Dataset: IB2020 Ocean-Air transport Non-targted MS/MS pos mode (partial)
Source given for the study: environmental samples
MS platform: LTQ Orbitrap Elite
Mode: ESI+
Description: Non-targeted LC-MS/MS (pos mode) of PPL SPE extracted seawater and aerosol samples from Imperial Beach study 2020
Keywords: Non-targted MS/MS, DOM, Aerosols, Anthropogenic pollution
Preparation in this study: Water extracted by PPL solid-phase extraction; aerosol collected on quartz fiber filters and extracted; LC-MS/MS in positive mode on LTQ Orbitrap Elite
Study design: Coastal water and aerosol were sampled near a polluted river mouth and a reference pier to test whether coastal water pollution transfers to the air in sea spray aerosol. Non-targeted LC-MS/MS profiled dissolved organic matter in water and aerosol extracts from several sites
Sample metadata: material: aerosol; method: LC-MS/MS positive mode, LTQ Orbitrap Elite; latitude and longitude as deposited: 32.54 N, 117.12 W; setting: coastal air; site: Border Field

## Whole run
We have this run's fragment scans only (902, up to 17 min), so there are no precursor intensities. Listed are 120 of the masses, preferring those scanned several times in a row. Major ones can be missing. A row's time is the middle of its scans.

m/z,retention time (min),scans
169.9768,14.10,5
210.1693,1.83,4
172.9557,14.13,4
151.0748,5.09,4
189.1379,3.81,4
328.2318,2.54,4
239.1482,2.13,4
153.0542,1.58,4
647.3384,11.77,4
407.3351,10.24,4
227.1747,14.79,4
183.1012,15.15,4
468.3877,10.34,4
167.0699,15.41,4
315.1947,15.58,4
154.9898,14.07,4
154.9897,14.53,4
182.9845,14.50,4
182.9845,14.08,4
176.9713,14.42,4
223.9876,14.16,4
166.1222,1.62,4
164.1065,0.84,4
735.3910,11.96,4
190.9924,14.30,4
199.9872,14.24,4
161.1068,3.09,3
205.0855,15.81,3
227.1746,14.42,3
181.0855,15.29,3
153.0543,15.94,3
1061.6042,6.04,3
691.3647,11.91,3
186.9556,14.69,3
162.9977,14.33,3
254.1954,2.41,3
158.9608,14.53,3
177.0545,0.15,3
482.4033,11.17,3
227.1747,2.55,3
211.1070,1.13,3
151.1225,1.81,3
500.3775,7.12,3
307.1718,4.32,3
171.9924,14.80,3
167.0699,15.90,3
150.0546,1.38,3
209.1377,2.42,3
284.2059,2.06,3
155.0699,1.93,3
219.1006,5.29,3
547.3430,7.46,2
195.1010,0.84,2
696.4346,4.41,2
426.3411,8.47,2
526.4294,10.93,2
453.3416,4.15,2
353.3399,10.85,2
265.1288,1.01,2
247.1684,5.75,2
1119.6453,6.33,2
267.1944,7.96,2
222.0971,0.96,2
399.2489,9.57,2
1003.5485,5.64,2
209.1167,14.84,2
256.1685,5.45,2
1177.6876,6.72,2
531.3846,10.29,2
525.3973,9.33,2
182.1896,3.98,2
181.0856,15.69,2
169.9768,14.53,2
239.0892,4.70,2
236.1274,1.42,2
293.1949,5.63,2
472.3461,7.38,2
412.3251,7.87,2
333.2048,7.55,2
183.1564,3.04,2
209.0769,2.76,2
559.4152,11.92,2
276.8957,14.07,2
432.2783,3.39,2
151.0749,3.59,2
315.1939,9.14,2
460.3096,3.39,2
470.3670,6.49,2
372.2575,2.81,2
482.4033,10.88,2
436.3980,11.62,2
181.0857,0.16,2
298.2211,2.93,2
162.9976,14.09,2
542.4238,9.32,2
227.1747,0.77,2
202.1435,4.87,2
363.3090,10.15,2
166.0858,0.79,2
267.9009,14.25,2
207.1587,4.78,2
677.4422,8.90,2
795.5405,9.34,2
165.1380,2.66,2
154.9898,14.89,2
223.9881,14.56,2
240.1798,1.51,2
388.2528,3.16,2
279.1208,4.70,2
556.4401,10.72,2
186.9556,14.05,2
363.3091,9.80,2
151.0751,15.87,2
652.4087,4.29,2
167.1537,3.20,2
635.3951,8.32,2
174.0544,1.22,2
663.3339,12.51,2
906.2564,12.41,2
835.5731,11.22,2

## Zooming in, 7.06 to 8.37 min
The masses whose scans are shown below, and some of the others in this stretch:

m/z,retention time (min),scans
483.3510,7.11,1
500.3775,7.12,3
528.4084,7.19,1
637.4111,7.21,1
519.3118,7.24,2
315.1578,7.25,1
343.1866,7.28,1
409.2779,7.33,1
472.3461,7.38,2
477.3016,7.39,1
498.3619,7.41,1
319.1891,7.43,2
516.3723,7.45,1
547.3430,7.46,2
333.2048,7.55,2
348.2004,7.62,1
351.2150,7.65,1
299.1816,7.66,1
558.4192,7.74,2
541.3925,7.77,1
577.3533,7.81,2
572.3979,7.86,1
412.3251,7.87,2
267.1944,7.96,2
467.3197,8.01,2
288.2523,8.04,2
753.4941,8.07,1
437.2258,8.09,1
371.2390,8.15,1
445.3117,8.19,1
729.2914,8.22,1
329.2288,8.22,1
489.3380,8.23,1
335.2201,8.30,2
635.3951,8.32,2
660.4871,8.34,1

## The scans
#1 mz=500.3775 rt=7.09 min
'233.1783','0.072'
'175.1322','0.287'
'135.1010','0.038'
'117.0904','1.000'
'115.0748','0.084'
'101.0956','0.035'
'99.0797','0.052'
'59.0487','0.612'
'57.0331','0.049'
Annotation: [M+NH4]+ of C24H50O9, probably PPG (8), CC(O)COC(C)COC(C)COC(C)COC(C)COC(C)COC(C)COC(C)CO.
Peak assignments: 57.0331 C3H5O+; 59.0487 C3H7O+; 99.0797 C6H11O+; 115.0748 C6H11O2+; 117.0904 C6H13O2+; 175.1322 C9H19O3+
Candidates for C24H50O9 [M+NH4]+, with the chance of each: 72% PPG (8), CC(O)COC(C)COC(C)COC(C)COC(C)COC(C)COC(C)COC(C)CO; 6% CC(O)COC(C)COC(C)COC(C)COCC(C)OCC(C)OCC(C)OCC(C)O; 22% other

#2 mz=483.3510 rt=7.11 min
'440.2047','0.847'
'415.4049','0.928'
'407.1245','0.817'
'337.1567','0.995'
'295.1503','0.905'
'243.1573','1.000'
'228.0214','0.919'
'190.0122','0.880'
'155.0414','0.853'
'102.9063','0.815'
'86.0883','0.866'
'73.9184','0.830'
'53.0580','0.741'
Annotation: Best ion formula, uncertain: C24H51O9+. A better scan would help confirm this.

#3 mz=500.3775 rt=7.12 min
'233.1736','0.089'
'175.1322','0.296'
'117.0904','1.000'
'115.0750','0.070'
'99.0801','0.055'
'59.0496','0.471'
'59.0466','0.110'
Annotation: [M+NH4]+ of C24H50O9, probably PPG (8), CC(O)COC(C)COC(C)COC(C)COC(C)COC(C)COC(C)COC(C)CO.
Peak assignments: 59.0496 C3H7O+; 99.0801 C6H11O+; 115.0750 C6H11O2+; 117.0904 C6H13O2+; 175.1322 C9H19O3+; 233.1736 C12H25O4+
Candidates for C24H50O9 [M+NH4]+, with the chance of each: 85% PPG (8), CC(O)COC(C)COC(C)COC(C)COC(C)COC(C)COC(C)COC(C)CO; 15% other

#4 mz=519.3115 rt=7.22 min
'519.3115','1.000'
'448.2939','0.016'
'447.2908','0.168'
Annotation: C24H48NaO10+; most likely C24H48O10 as [M+Na]+. No structure assigned.
Peak assignments: 447.2908 C21H44NaO8+ (loss of C3H4O2); 519.3115 C24H48NaO10+ (precursor)
Candidates for C24H48O10 [M+Na]+, with the chance of each: 22% CC(O)COC(C)COC(C)COC(C)COC(C)COC(C)COC(C)COCCC(=O)O; 4% CC(O)COC(C)COC(C)COC(C)COC(C)COC(C)COC(C)COC(C)C(=O)O (in silico); 3% CCCCCCCOCCOCCOCCOCCOCCOCCOCCOCCC(=O)O; 3% CC(CO)OCC(C)OCC(C)OCC(C)OCC(C)OCC(C)OCC(C)OCCC(=O)O (in silico); 68% other

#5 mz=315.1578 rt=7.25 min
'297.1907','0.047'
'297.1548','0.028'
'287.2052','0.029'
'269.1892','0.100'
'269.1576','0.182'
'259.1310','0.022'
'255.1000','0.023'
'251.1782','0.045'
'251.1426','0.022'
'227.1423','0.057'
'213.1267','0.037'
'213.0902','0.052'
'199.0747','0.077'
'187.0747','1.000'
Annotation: Candidate ion formulas, none certain: C19H23O4+, score 0.75. Assuming C19H23O4+: peaks explained: 227.1423 C16H19O+, 213.0902 C14H13O2+, 199.0747 C13H11O2+, 187.0747 C12H11O2+. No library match.

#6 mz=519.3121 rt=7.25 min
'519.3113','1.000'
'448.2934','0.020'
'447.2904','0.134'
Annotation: C24H48NaO10+; most likely C24H48O10 as [M+Na]+. No structure assigned. Class: Carboxylic acids and derivatives.
Peak assignments: 447.2904 C21H44NaO8+ (loss of C3H4O2); 519.3113 C24H48NaO10+ (precursor)
Candidates for C24H48O10 [M+Na]+, with the chance of each: 22% CC(O)COC(C)COC(C)COC(C)COC(C)COC(C)COC(C)COCCC(=O)O; 4% CC(O)COC(C)COC(C)COC(C)COC(C)COC(C)COC(C)COC(C)C(=O)O (in silico); 3% CCCCCCCOCCOCCOCCOCCOCCOCCOCCOCCC(=O)O; 3% CC(CO)OCC(C)OCC(C)OCC(C)OCC(C)OCC(C)OCC(C)OCCC(=O)O (in silico); 68% other

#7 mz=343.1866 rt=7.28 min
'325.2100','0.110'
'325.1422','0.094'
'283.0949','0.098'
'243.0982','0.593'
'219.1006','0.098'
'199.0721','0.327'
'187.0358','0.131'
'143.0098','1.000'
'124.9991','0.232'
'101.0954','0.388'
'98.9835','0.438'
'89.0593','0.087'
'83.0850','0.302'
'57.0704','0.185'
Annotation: [M+H]+ of C14H31O7P; a weak lead is bis(2-butoxyethyl) 2-hydroxyethyl phosphate, CCCCOCCOP(=O)(OCCO)OCCOCCCC or something close to it. Class: Organic phosphoric acids and derivatives.
Peak assignments: 57.0704 C4H9+; 83.0850 C6H11+; 89.0593 C4H9O2+; 98.9835 H4O4P+; 101.0954 C6H13O+; 124.9991 C2H6O4P+; 143.0098 C2H8O5P+; 187.0358 C4H12O6P+ (loss of C10H20O); 199.0721 C6H16O5P+ (loss of C8H16O2); 243.0982 C8H20O6P+ (loss of C6H12O)
Candidates for C14H31O7P [M+H]+, with the chance of each: 39% bis(2-butoxyethyl) 2-hydroxyethyl phosphate, CCCCOCCOP(=O)(OCCO)OCCOCCCC; 4% CCCCOCCOCCOP(=O)(O)OCCOCCCC (in silico); 57% other

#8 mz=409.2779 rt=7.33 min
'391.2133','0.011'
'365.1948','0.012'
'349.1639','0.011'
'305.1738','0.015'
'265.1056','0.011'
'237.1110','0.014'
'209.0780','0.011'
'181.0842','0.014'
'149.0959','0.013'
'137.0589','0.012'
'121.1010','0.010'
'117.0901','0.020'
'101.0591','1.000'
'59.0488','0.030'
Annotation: C20H41O8+; most likely C20H40O8 as [M+H]+. No structure assigned.
Peak assignments: 101.0591 C5H9O2+

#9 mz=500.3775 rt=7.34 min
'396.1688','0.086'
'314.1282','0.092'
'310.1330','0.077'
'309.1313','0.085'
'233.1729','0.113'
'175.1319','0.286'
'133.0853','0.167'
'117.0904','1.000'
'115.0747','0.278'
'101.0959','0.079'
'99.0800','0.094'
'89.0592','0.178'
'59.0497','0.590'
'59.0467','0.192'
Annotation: [M+NH4]+ of C24H50O9, probably PPG (8), CC(O)COC(C)COC(C)COC(C)COC(C)COC(C)COC(C)COC(C)CO.
Peak assignments: 59.0497 C3H7O+; 89.0592 C4H9O2+ (piece *COC(C)CO); 99.0800 C6H11O+; 101.0959 C6H13O+; 115.0747 C6H11O2+; 117.0904 C6H13O2+; 133.0853 C6H13O3+; 175.1319 C9H19O3+; 233.1729 C12H25O4+
Candidates for C24H50O9 [M+NH4]+, with the chance of each: 80% PPG (8), CC(O)COC(C)COC(C)COC(C)COC(C)COC(C)COC(C)COC(C)CO; 20% other

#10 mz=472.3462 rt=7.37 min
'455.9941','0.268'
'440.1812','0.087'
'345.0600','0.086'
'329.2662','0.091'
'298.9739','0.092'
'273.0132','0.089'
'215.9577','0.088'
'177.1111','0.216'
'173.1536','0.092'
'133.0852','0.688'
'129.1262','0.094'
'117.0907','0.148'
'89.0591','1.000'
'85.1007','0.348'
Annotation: Tentatively CCCCCCOCCOCCOCCOCCOCCOCCOCCOCCO (C22H46O9, [M+NH4]+).
Peak assignments: 85.1007 C6H13+; 89.0591 C4H9O2+; 117.0907 C6H13O2+; 129.1262 C8H17O+; 133.0852 C6H13O3+; 173.1536 C10H21O2+; 177.1111 C8H17O4+; 329.2662 C19H37O4+
Candidates for C22H46O9 [M+NH4]+, with the chance of each: 54% CCCCCCOCCOCCOCCOCCOCCOCCOCCOCCO; 8% CCC(C)CCOCCOCCOCCOCCOCCOCCOCCOCCO; 38% other

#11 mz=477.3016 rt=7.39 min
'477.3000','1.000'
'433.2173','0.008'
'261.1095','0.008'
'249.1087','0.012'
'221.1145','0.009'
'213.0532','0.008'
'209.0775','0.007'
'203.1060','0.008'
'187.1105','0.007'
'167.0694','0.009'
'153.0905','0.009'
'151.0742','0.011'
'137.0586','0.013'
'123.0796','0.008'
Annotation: Comes out with scan 10, and the two masses fit one molecule, C22H46O9, as [M+NH4]+ there and [M+Na]+ here. So this ion is probably C22H46NaO9+.
Peak assignments: 123.0796 C8H11O+; 137.0586 C8H9O2+; 151.0742 C9H11O2+; 153.0905 C9H13O2+; 167.0694 C9H11O3+; 187.1105 C13H15O+; 203.1060 C13H15O2+; 477.3000 C22H46NaO9+ (precursor)

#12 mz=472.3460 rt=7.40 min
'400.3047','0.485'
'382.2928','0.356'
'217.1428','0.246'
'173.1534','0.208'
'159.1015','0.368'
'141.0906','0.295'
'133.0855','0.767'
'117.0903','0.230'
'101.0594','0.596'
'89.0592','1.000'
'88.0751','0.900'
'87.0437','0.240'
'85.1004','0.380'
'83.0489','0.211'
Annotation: Composition C22H50NO9+; not identified further. Class: Organooxygen compounds. A better scan would help confirm this.
Peak assignments: 83.0489 C5H7O+; 85.1004 C6H13+; 87.0437 C4H7O2+; 89.0592 C4H9O2+; 101.0594 C5H9O2+; 117.0903 C6H13O2+; 133.0855 C6H13O3+; 141.0906 C8H13O2+; 159.1015 C8H15O3+; 173.1534 C10H21O2+; 217.1428 C11H21O4+; 382.2928 C22H40NO4+; 400.3047 C22H42NO5+

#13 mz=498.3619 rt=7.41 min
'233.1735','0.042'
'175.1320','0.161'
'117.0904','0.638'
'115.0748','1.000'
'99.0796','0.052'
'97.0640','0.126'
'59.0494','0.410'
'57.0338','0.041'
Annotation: C24H52NO9+; most likely C24H48O9 as [M+NH4]+. No structure assigned.
Peak assignments: 57.0338 C3H5O+; 59.0494 C3H7O+; 97.0640 C6H9O+; 99.0796 C6H11O+; 115.0748 C6H11O2+; 117.0904 C6H13O2+; 175.1320 C9H19O3+; 233.1735 C12H25O4+

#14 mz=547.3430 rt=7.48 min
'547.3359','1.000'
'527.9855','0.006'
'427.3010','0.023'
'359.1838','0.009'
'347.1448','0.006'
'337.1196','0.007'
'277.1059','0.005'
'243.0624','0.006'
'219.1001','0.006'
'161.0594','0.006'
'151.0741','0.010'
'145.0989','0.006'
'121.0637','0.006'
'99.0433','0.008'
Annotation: Small ions: 99.0433 C5H7O2+. Formula: undetermined. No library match.

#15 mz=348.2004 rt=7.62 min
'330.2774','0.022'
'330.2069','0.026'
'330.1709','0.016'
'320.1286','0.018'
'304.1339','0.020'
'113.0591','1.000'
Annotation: Tentatively Tetraethylene glycol dimethacrylate, C=C(C)C(=O)OCCOCCOCCOCCOC(=O)C(=C)C (C16H26O7, [M+NH4]+).
Peak assignments: 113.0591 C6H9O2+
Candidates for C16H26O7 [M+NH4]+, with the chance of each: 67% Tetraethylene glycol dimethacrylate, C=C(C)C(=O)OCCOCCOCCOCCOC(=O)C(=C)C; 33% other

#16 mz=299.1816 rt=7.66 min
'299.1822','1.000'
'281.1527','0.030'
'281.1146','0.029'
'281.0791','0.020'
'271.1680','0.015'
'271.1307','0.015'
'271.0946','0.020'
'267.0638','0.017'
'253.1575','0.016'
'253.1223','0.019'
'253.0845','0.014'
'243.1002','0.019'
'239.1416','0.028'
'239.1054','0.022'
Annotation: Formula: undetermined. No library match.

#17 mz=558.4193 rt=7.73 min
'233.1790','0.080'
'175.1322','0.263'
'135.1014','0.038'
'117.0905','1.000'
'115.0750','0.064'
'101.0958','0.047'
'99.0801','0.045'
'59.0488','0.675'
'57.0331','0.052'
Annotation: [M+NH4]+ of C27H56O10: PPG (9), CC(O)COC(C)COC(C)COC(C)COC(C)COC(C)COC(C)COC(C)COC(C)CO.
Peak assignments: 57.0331 C3H5O+; 59.0488 C3H7O+; 99.0801 C6H11O+; 101.0958 C6H13O+; 115.0750 C6H11O2+; 117.0905 C6H13O2+; 175.1322 C9H19O3+
Candidates for C27H56O10 [M+NH4]+, with the chance of each: 96% PPG (9), CC(O)COC(C)COC(C)COC(C)COC(C)COC(C)COC(C)COC(C)COC(C)CO; 4% other

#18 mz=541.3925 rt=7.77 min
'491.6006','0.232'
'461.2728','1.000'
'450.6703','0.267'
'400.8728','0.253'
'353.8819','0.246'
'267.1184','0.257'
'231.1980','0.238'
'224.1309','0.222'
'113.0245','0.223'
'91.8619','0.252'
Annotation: Composition C27H57O10+; not identified further. A better scan would help confirm this.

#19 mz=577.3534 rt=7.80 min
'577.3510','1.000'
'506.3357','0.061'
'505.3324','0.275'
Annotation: Tentatively CCCCCCCCOCCOCCOCCOCCOCCOCCOCCOCCOCCC(=O)O (C27H54O11, [M+Na]+). Class: Carboxylic acids and derivatives.
Peak assignments: 505.3324 C24H50NaO9+ (loss of C3H4O2); 577.3510 C27H54NaO11+ (precursor)
Candidates for C27H54O11 [M+Na]+, with the chance of each: 51% CCCCCCCCOCCOCCOCCOCCOCCOCCOCCOCCOCCC(=O)O; 49% other

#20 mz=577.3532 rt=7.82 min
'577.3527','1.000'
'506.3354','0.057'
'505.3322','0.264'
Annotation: Tentatively CCCCCCCCOCCOCCOCCOCCOCCOCCOCCOCCOCCC(=O)O (C27H54O11, [M+Na]+).
Peak assignments: 505.3322 C24H50NaO9+ (loss of C3H4O2); 577.3527 C27H54NaO11+ (precursor)
Candidates for C27H54O11 [M+Na]+, with the chance of each: 51% CCCCCCCCOCCOCCOCCOCCOCCOCCOCCOCCOCCC(=O)O; 49% other

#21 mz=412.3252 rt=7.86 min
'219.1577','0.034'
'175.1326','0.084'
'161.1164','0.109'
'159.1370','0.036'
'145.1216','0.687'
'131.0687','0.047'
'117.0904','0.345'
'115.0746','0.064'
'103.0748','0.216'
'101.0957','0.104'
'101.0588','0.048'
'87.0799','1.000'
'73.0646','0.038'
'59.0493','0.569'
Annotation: C20H46NO7+; most likely C20H42O7 as [M+NH4]+. No structure assigned. Class: Organooxygen compounds.
Peak assignments: 59.0493 C3H7O+; 87.0799 C5H11O+; 101.0588 C5H9O2+; 101.0957 C6H13O+; 103.0748 C5H11O2+; 115.0746 C6H11O2+; 117.0904 C6H13O2+; 131.0687 C6H11O3+; 145.1216 C8H17O2+; 161.1164 C8H17O3+; 175.1326 C9H19O3+
Candidates for C20H42O7 [M+NH4]+, with the chance of each: 41% CCOCC(C)OCC(C)OCC(C)OCC(C)OCC(C)OCC(C)O; 25% CCOC(C)COC(C)COC(C)COC(C)COC(C)COC(C)CO; 34% other

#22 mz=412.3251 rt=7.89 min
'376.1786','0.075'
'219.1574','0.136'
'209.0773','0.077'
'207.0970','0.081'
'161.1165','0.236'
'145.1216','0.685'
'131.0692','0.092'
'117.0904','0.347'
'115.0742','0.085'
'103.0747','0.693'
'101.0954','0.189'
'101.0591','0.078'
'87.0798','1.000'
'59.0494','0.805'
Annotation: C20H46NO7+; most likely C20H42O7 as [M+NH4]+. No structure assigned.
Peak assignments: 59.0494 C3H7O+; 87.0798 C5H11O+; 101.0591 C5H9O2+; 101.0954 C6H13O+; 103.0747 C5H11O2+; 115.0742 C6H11O2+; 117.0904 C6H13O2+; 131.0692 C6H11O3+; 145.1216 C8H17O2+; 161.1165 C8H17O3+; 219.1574 C11H23O4+
Candidates for C20H42O7 [M+NH4]+, with the chance of each: 41% CCOCC(C)OCC(C)OCC(C)OCC(C)OCC(C)OCC(C)O; 25% CCOC(C)COC(C)COC(C)COC(C)COC(C)COC(C)CO; 34% other

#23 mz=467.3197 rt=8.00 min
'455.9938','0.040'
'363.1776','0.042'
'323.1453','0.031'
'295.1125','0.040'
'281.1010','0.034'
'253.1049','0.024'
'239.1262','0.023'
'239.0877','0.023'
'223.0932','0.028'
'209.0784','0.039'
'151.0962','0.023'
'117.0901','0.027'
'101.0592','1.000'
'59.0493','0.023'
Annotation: Best ion formula, uncertain: C23H47O9+. Another ion of the same compound would help confirm this.
Peak assignments: 101.0592 C5H9O2+

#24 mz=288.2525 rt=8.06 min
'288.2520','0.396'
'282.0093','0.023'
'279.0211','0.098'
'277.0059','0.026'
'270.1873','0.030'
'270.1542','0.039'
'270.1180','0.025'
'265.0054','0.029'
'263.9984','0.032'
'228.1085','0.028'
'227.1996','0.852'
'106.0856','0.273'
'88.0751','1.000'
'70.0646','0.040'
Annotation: [M+H]+ of C16H33NO3; a weak lead is Lauryl diethanolamide, CCCCCCCCCCCC(=O)N(CCO)CCO or something close to it. A better scan would help confirm this.
Peak assignments: 88.0751 C4H10NO+; 106.0856 C4H12NO2+ (loss of C12H22O); 227.1996 C14H27O2+ (loss of C2H7NO); 288.2520 C16H34NO3+ (precursor)

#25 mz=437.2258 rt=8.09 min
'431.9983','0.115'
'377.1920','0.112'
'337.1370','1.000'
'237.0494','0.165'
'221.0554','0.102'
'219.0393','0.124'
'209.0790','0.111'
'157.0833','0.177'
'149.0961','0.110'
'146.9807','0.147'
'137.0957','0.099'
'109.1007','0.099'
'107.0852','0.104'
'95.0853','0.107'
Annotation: Likely bis(2-butoxyethyl) 2-(3-hydroxybutoxy)ethyl phosphate, CCCCOCCOP(=O)(OCCOCCCC)OCCOCCC(C)O or a close isomer (C18H39O8P, [M+Na]+).
Peak assignments: 95.0853 C7H11+; 107.0852 C8H11+; 109.1007 C8H13+; 137.0957 C9H13O+; 146.9807 C2H5NaO4P+; 149.0961 C10H13O+; 157.0833 C6H14NaO3+; 209.0790 C11H13O4+; 237.0494 C6H15NaO6P+; 337.1370 C12H27NaO7P+ (loss of C6H12O)
Candidates for C18H39O8P [M+Na]+, with the chance of each: 35% bis(2-butoxyethyl) 2-(3-hydroxybutoxy)ethyl phosphate, CCCCOCCOP(=O)(OCCOCCCC)OCCOCCC(C)O; 65% other

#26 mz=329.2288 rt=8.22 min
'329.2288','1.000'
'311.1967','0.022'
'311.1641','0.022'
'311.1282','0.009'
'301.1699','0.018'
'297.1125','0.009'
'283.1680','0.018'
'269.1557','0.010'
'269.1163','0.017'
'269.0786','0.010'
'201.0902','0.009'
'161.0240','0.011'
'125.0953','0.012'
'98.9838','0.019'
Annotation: Composition C16H34NaO5+; not identified further. Another ion of the same compound would help confirm this.

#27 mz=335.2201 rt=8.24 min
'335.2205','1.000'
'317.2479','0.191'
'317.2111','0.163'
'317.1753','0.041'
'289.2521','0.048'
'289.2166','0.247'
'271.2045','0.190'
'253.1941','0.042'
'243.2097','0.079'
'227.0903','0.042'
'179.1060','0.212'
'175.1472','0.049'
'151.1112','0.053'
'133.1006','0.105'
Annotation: Composition C20H31O4+; not identified further.
Peak assignments: 133.1006 C10H13+; 151.1112 C10H15O+ (loss of C10H16O3); 175.1472 C13H19+ (loss of C7H12O4); 179.1060 C11H15O2+ (loss of C9H16O2); 243.2097 C18H27+ (loss of C2H4O4); 253.1941 C19H25+; 271.2045 C19H27O+ (loss of CH2O2 + H2O); 335.2205 C20H31O4+ (precursor)

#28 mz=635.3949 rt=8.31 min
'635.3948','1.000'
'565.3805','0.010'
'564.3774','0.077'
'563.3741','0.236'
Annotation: C30H60NaO12+; most likely C30H60O12 as [M+Na]+. No structure assigned. Another ion of the same compound would help confirm this.
Peak assignments: 563.3741 C27H56NaO10+ (loss of C3H4O2); 635.3948 C30H60NaO12+ (precursor)

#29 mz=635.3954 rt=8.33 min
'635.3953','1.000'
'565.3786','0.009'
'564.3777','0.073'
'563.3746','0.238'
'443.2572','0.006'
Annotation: C30H60NaO12+; most likely C30H60O12 as [M+Na]+. No structure assigned. Another ion of the same compound would help confirm this.
Peak assignments: 563.3746 C27H56NaO10+ (loss of C3H4O2); 635.3953 C30H60NaO12+ (precursor)

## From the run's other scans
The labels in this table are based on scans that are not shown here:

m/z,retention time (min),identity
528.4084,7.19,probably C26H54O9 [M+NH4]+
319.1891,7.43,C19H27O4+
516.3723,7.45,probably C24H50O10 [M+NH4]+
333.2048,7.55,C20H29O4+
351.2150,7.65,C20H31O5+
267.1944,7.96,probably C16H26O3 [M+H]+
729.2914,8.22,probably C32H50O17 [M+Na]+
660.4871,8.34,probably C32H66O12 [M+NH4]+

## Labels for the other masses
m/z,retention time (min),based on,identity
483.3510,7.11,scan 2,tentatively C24H51O9+
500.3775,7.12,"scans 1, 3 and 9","likely PPG (8), C24H50O9 [M+NH4]+, usually a lab contaminant"
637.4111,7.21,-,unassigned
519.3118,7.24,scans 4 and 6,probably C24H48O10 [M+Na]+
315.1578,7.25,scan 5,unassigned
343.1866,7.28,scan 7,"tentatively bis(2-butoxyethyl) 2-hydroxyethyl phosphate or an isomer, C14H31O7P [M+H]+, usually a lab contaminant"
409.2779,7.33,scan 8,probably C20H40O8 [M+H]+
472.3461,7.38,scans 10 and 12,"tentatively CCCCCCOCCOCCOCCOCCOCCOCCOCCOCCO, C22H46O9 [M+NH4]+, usually a lab contaminant"
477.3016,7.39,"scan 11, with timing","probably [M+Na]+ of the molecule that gives 472.3461 (tentatively CCCCCCOCCOCCOCCOCCOCCOCCOCCOCCO), usually a lab contaminant"
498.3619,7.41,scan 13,probably C24H48O9 [M+NH4]+
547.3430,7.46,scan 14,unassigned
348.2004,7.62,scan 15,"tentatively Tetraethylene glycol dimethacrylate, C16H26O7 [M+NH4]+, usually a lab contaminant"
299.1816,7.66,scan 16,unassigned
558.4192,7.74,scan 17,"PPG (9), C27H56O10 [M+NH4]+, usually a lab contaminant"
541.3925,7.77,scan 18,probably C27H57O10+
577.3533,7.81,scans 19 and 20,"tentatively CCCCCCCCOCCOCCOCCOCCOCCOCCOCCOCCOCCC(=O)O, C27H54O11 [M+Na]+, usually a lab contaminant"
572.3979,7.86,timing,"probably [M+NH4]+ of the molecule that gives 577.3533 (tentatively CCCCCCCCOCCOCCOCCOCCOCCOCCOCCOCCOCCC(=O)O), usually a lab contaminant"
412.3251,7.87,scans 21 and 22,probably C20H42O7 [M+NH4]+
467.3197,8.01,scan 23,tentatively C23H47O9+
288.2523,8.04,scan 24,"tentatively Lauryl diethanolamide or an isomer, C16H33NO3 [M+H]+, usually a lab contaminant"
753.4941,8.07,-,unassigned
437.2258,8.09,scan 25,"likely bis(2-butoxyethyl) 2-(3-hydroxybutoxy)ethyl phosphate or an isomer, C18H39O8P [M+Na]+, usually a lab contaminant"
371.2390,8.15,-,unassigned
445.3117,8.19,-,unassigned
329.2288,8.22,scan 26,probably C16H34NaO5+
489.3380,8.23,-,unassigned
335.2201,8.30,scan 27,C20H31O4+
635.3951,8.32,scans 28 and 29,probably C30H60O12 [M+Na]+

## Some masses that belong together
- At 7.38 min, 2 masses probably come from one molecule, tentatively CCCCCCOCCOCCOCCOCCOCCOCCOCCOCCO (C22H46O9), usually a lab contaminant: 472.3461 [M+NH4]+ and 477.3016 [M+Na]+.
- At 7.81 min, 2 masses probably come from one molecule, tentatively CCCCCCCCOCCOCCOCCOCCOCCOCCOCCOCCOCCC(=O)O (C27H54O11), usually a lab contaminant: 577.3533 [M+Na]+ and 572.3979 [M+NH4]+.